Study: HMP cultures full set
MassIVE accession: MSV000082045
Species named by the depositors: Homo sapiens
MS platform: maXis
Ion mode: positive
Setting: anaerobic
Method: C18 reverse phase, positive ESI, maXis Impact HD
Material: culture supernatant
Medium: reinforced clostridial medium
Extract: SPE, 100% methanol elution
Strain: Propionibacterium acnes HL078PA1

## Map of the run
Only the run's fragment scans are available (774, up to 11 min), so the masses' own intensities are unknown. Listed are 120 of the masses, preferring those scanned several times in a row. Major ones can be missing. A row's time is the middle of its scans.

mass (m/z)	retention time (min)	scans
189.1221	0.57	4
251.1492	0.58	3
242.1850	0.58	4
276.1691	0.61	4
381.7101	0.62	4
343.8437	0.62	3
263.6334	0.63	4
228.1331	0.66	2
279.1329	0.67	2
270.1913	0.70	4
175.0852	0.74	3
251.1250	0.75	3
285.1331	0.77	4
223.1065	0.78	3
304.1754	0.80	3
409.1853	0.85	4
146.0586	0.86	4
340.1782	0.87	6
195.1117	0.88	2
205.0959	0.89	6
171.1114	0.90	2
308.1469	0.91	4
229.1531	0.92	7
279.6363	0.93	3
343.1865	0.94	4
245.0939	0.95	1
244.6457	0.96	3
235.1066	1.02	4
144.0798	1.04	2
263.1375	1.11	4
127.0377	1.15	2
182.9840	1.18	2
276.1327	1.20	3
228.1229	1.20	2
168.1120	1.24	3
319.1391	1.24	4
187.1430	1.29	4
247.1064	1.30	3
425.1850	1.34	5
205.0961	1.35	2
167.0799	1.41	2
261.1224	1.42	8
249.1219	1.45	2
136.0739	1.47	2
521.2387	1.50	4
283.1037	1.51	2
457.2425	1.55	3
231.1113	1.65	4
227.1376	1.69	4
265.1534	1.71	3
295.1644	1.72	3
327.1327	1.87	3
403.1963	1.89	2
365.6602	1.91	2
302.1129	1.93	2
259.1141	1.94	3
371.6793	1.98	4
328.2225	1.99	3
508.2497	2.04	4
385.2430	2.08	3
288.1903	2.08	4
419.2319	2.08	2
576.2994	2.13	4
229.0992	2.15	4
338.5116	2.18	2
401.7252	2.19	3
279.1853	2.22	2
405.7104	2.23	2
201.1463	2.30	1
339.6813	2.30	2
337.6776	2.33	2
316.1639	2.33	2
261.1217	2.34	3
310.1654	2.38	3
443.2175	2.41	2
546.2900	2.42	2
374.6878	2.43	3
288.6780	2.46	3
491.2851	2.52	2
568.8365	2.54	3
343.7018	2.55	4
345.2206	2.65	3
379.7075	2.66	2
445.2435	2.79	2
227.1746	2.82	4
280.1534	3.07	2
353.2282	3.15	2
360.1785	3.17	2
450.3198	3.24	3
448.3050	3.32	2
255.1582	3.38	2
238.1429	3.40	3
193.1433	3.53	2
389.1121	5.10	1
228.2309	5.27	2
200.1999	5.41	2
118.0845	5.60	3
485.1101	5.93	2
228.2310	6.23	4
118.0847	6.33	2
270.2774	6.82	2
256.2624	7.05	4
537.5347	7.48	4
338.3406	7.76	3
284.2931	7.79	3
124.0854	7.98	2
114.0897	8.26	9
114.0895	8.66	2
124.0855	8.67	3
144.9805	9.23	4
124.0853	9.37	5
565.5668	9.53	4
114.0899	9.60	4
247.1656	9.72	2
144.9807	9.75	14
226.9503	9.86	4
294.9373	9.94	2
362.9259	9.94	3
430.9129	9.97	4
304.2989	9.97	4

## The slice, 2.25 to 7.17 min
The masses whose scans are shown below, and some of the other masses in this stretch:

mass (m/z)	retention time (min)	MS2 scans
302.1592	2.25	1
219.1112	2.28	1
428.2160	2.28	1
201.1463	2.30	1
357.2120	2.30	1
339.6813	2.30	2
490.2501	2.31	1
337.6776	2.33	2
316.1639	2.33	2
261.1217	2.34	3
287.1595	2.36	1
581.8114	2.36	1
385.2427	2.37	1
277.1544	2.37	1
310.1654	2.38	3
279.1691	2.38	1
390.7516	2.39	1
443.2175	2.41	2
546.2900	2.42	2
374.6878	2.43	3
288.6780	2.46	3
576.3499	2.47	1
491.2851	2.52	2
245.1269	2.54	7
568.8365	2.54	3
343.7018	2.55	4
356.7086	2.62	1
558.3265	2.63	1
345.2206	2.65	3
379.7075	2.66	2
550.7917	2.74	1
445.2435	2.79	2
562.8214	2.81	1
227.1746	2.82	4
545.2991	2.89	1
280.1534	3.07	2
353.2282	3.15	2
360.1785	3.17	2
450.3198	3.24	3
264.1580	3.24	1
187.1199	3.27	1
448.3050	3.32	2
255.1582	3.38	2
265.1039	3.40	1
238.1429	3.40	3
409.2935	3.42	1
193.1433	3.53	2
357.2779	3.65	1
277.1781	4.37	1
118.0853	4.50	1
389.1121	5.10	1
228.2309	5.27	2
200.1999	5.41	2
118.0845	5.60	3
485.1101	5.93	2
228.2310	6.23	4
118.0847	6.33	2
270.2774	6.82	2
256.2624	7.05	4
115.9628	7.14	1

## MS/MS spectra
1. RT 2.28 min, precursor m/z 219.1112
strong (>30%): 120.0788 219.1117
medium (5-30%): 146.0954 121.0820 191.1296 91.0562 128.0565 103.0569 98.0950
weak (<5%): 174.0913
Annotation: Ion formula C12H15N2O2+; adduct and structure open. A better scan would help confirm this. Some main peaks are unassigned, so the spectrum may be mixed.

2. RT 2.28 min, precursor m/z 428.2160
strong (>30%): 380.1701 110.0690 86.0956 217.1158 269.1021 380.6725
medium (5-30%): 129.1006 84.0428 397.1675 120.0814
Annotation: Low-mass fragments fit 120.0814 C8H10N+, 86.0956 C5H12N+.

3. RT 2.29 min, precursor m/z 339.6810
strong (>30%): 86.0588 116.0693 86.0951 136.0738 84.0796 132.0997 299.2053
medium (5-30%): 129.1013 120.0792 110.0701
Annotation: Low-mass fragments fit 116.0693 C5H10NO2+, 86.0951 C5H12N+, 86.0588 C4H8NO+, 84.0796 C5H10N+.

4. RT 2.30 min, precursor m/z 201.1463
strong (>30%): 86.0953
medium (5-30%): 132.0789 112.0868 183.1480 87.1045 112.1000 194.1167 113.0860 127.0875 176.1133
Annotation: Unknown.

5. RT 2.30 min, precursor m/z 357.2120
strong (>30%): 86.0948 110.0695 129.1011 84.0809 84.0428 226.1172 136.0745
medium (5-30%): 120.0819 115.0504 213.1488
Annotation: Likely formula C16H28N4O5 ([M+H]+, ion C16H29N4O5+). A better scan would help confirm this. (p = 0.75)

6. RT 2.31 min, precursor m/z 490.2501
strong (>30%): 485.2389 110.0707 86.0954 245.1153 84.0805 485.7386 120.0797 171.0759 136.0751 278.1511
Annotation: Low-mass fragments fit 86.0954 C5H12N+, 84.0805 C5H10N+.

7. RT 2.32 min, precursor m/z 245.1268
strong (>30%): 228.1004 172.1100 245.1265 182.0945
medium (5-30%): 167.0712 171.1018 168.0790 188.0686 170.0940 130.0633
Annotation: Losses from the precursor: NH3 to 228.1004, C2H5NO2 to 170.0940. Fragment formulas: 228.1004 C14H14NO2+, 188.0686 C11H10NO2+, 182.0945 C13H12N+, 168.0790 C12H10N+. Likely formula C14H16N2O2 ([M+H]+, ion C14H17N2O2+). (p = 0.79). Class: Harmala alkaloids.
Chance of each structure for C14H16N2O2 [M+H]+:
- CC1(C)NC(C(=O)O)Cc2c1[nH]c1ccccc21 (0.40)
- CCC1NC(C(=O)O)Cc2c1[nH]c1ccccc21 (0.26)
- something else (0.34)

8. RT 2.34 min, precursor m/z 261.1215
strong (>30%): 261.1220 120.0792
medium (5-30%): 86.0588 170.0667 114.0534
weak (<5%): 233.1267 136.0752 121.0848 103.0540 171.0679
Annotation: Losses from the precursor: CO to 233.1267. Fragment formulas: 120.0792 C8H10N+, 114.0534 C5H8NO2+, 86.0588 C4H8NO+. [M+H]+ of C14H16N2O3, probably cyclo(Phe-4-Hyp), O=C1C(Cc2ccccc2)N=C(O)C2CC(O)CN12. (p = 0.71).
Chance of each structure for C14H16N2O3 [M+H]+:
- cyclo(Phe-4-Hyp), O=C1C(Cc2ccccc2)N=C(O)C2CC(O)CN12 (0.71)
- cyclo(-L-Phe-D-6-Hyp), O=C1C(Cc2ccccc2)N=C(O)C2(O)CCCN12 (0.10)
- something else (0.19)

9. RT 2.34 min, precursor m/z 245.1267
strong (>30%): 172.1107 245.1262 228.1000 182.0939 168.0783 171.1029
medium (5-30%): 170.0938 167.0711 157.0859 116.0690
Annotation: Losses from the precursor: NH3 to 228.1000, C2H5NO2 to 170.0938. Ion formula probably C14H17N2O2+. Another ion of the same compound would help confirm this. (p = 0.50)

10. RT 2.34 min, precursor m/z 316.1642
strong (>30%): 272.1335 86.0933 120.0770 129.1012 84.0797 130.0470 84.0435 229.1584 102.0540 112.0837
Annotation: Low-mass fragments fit 102.0540 C4H8NO2+, 84.0797 C5H10N+.

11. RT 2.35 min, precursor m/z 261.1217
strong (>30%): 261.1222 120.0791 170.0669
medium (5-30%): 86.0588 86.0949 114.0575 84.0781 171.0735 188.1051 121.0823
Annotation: Ion formula C14H17N2O3+; adduct and structure open. A better scan would help confirm this.

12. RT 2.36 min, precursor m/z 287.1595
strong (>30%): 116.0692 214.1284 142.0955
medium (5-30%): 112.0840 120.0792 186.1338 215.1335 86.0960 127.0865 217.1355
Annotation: Low-mass fragments fit 116.0692 C5H10NO2+, 86.0960 C5H12N+.

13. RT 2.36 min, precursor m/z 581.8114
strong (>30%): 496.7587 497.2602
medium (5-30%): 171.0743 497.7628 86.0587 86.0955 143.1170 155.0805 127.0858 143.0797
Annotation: Low-mass fragments fit 86.0955 C5H12N+, 86.0587 C4H8NO+.

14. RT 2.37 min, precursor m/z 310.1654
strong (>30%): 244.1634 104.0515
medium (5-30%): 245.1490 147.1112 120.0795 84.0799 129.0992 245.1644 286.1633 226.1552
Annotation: Low-mass fragments fit 84.0799 C5H10N+.

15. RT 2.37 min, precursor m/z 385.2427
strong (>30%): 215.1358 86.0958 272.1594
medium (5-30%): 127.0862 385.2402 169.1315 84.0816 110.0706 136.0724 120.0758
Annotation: Likely formula C18H32N4O5 ([M+H]+, ion C18H33N4O5+). A better scan would help confirm this. (p = 0.72)

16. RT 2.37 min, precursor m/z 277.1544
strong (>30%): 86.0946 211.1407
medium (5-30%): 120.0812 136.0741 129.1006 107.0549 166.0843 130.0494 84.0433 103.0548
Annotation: Fragment formulas: 136.0741 C8H10NO+, 130.0494 C5H8NO3+, 129.1006 C6H13N2O+, 120.0812 C8H10N+, 103.0548 C8H7+, 84.0433 C4H6NO+. Ion formula probably C15H21N2O3+. Some main peaks are unassigned, so the spectrum may be mixed.

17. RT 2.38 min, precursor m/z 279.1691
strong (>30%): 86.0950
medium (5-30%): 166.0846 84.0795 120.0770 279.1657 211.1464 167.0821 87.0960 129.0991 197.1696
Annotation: Assigned product ions: 166.0846 C9H12NO2+, 86.0950 C5H12N+, 84.0795 C5H10N+. Tentatively H-Leu-Phe-OH, CC(C)CC(N)C(=O)NC(Cc1ccccc1)C(=O)O or a related isomer (C15H22N2O3, [M+H]+). (p = 0.56). Class: Carboxylic acids and derivatives.
Chance of each structure for C15H22N2O3 [M+H]+:
- H-Leu-Phe-OH, CC(C)CC(N)C(=O)NC(Cc1ccccc1)C(=O)O (0.08)
- H-Ile-Phe, CCC(C)C(N)C(=O)NC(Cc1ccccc1)C(=O)O (0.07)
- something else (0.85)

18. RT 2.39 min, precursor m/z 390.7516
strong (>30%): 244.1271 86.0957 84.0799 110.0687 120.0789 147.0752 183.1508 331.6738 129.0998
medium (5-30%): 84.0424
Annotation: Low-mass fragments fit 147.0752 C5H11N2O3+, 86.0957 C5H12N+, 84.0799 C5H10N+.

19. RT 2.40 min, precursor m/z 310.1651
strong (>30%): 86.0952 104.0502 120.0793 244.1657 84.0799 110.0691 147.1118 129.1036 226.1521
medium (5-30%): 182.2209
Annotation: Low-mass fragments fit 147.1118 C6H15N2O2+, 104.0502 C7H6N+, 86.0952 C5H12N+, 84.0799 C5H10N+.

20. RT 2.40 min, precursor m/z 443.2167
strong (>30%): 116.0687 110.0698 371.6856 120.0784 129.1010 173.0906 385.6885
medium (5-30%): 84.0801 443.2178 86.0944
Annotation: Low-mass fragments fit 84.0801 C5H10N+.

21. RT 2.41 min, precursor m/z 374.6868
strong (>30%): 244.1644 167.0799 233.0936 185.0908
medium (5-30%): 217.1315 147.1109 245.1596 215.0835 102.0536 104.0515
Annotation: Low-mass fragments fit 102.0536 C4H8NO2+.

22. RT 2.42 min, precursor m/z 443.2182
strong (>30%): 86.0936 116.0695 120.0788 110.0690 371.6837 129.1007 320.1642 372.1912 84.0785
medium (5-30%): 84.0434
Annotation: Ion formula probably C24H31N2O6+. This spectrum alone may not be enough to confirm it. (p = 0.64)

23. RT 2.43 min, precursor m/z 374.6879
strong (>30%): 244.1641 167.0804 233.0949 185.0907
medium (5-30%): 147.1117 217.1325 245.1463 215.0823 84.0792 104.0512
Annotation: Low-mass fragments fit 147.1117 C6H15N2O2+.

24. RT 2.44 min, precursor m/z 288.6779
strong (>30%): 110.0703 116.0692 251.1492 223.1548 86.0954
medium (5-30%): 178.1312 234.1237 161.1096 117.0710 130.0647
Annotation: Low-mass fragments fit 86.0954 C5H12N+.

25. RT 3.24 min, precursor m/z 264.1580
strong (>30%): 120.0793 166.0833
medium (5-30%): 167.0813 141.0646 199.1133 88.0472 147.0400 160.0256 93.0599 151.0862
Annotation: Ion formula probably C15H22NO3+.

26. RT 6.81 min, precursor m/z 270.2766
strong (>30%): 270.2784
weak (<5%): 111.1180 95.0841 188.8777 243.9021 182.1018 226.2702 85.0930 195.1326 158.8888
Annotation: Ion formula probably C17H36NO+. A better scan would help confirm this.

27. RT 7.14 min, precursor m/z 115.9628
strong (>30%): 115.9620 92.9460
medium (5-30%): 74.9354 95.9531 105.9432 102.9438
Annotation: Likely inorganic or metal-containing ion. A better scan would help confirm this. (p = 0.53)

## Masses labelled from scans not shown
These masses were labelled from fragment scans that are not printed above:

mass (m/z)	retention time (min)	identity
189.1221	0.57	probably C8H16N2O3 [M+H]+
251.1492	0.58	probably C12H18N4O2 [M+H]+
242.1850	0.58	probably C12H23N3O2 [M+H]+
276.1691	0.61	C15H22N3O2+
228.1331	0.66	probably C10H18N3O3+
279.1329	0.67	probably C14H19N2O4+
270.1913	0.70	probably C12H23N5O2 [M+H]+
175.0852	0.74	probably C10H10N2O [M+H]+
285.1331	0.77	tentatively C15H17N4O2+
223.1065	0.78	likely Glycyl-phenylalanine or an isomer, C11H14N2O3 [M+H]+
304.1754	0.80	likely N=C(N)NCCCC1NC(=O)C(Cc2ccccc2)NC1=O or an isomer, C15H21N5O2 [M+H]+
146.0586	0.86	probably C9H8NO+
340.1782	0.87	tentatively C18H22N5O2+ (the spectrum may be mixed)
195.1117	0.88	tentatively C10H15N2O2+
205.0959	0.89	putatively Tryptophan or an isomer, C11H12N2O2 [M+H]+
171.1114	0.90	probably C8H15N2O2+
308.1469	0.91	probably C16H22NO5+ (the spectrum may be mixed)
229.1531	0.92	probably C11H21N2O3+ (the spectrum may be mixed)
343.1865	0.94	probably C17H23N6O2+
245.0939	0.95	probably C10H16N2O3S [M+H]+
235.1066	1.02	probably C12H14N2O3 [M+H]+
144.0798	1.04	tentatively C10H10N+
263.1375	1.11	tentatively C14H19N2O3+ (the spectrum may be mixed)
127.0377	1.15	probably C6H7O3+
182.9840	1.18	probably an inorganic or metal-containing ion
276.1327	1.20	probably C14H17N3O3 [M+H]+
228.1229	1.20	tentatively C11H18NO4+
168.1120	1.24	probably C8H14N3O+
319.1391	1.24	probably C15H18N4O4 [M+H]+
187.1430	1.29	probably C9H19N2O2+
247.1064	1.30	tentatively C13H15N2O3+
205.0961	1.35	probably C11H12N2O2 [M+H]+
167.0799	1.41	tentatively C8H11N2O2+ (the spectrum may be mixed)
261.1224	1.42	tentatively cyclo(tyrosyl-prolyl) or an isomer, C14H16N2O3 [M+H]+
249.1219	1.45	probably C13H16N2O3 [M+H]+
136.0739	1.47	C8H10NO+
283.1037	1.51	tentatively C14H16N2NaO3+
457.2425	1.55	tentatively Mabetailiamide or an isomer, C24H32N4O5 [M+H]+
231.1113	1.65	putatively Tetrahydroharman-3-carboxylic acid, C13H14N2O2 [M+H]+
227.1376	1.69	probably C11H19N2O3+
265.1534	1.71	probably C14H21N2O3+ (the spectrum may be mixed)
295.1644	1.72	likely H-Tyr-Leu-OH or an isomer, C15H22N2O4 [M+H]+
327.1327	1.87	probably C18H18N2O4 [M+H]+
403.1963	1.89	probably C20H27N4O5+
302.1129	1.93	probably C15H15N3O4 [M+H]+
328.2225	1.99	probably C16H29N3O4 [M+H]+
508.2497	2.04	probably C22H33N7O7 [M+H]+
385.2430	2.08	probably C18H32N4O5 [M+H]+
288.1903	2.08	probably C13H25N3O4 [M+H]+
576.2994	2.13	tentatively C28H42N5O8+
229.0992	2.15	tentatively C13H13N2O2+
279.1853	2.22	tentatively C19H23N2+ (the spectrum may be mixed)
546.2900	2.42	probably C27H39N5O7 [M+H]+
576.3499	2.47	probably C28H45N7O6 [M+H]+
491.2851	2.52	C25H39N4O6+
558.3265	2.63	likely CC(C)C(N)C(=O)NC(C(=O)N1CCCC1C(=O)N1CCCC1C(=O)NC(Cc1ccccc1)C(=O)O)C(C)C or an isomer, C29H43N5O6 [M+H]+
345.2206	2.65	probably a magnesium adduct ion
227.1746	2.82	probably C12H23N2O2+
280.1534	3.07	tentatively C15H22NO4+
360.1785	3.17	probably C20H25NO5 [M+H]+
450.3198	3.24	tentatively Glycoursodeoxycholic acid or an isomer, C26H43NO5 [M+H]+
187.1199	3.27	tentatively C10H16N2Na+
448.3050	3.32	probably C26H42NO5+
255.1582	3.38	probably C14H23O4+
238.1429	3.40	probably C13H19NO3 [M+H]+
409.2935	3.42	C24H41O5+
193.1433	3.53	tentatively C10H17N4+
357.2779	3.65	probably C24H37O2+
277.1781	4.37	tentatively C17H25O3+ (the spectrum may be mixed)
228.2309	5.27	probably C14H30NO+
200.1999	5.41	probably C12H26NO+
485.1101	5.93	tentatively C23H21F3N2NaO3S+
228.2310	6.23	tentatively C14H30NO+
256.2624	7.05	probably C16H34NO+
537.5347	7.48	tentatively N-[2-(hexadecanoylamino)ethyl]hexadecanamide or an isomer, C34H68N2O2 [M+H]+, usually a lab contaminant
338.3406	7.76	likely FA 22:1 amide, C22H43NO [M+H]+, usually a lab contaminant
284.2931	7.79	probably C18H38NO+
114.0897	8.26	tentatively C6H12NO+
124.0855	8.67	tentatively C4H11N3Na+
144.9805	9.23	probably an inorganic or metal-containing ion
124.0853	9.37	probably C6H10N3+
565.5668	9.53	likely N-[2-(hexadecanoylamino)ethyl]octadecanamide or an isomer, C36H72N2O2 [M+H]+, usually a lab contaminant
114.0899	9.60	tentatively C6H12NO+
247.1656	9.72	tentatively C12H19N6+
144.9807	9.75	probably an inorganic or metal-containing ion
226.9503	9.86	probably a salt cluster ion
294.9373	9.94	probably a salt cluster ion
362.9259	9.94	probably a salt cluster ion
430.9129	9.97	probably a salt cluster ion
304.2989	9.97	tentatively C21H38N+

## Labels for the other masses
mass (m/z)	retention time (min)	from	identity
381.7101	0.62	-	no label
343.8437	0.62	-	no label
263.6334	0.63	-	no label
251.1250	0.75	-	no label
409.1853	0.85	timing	probably [2M+H]+ of the molecule that gives 205.0959 (putatively Tryptophan or an isomer)
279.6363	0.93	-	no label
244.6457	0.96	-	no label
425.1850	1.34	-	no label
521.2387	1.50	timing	probably [2M+H]+ of the molecule that gives 261.1224 (tentatively cyclo(tyrosyl-prolyl) or an isomer)
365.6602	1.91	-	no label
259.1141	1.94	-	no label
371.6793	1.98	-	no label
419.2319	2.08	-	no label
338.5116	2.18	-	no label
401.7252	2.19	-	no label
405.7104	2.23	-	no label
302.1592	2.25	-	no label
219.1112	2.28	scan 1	probably C12H15N2O2+ (the spectrum may be mixed)
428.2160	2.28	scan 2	no label
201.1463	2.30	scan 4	no label
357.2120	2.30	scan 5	probably C16H28N4O5 [M+H]+
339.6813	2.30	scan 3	no label
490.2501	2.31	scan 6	no label
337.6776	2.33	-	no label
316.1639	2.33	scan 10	no label
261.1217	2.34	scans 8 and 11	likely cyclo(Phe-4-Hyp), C14H16N2O3 [M+H]+
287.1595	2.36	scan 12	no label
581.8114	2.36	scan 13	no label
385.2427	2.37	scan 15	probably C18H32N4O5 [M+H]+
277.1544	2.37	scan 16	tentatively C15H21N2O3+ (the spectrum may be mixed)
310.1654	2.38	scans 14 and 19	no label
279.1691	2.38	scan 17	tentatively H-Leu-Phe-OH or an isomer, C15H22N2O3 [M+H]+
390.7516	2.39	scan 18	no label
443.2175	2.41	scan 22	tentatively C24H31N2O6+
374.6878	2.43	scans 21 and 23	no label
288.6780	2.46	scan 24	no label
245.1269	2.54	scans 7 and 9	probably C14H16N2O2 [M+H]+
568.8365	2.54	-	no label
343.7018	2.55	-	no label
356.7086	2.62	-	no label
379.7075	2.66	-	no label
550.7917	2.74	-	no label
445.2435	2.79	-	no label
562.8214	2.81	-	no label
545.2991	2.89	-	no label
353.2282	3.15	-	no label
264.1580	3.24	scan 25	tentatively C15H22NO3+
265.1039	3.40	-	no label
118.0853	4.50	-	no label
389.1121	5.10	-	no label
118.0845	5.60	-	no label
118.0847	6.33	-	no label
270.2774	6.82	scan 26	tentatively C17H36NO+
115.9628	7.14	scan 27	probably an inorganic or metal-containing ion
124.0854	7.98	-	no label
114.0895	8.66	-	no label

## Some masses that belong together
- At 0.89 min, 2 masses probably come from one molecule, putatively Tryptophan or an isomer (C11H12N2O2): 205.0959 [M+H]+ and 409.1853 [2M+H]+.
- At 1.42 min, 2 masses probably come from one molecule, tentatively cyclo(tyrosyl-prolyl) or an isomer (C14H16N2O3): 261.1224 [M+H]+ and 521.2387 [2M+H]+.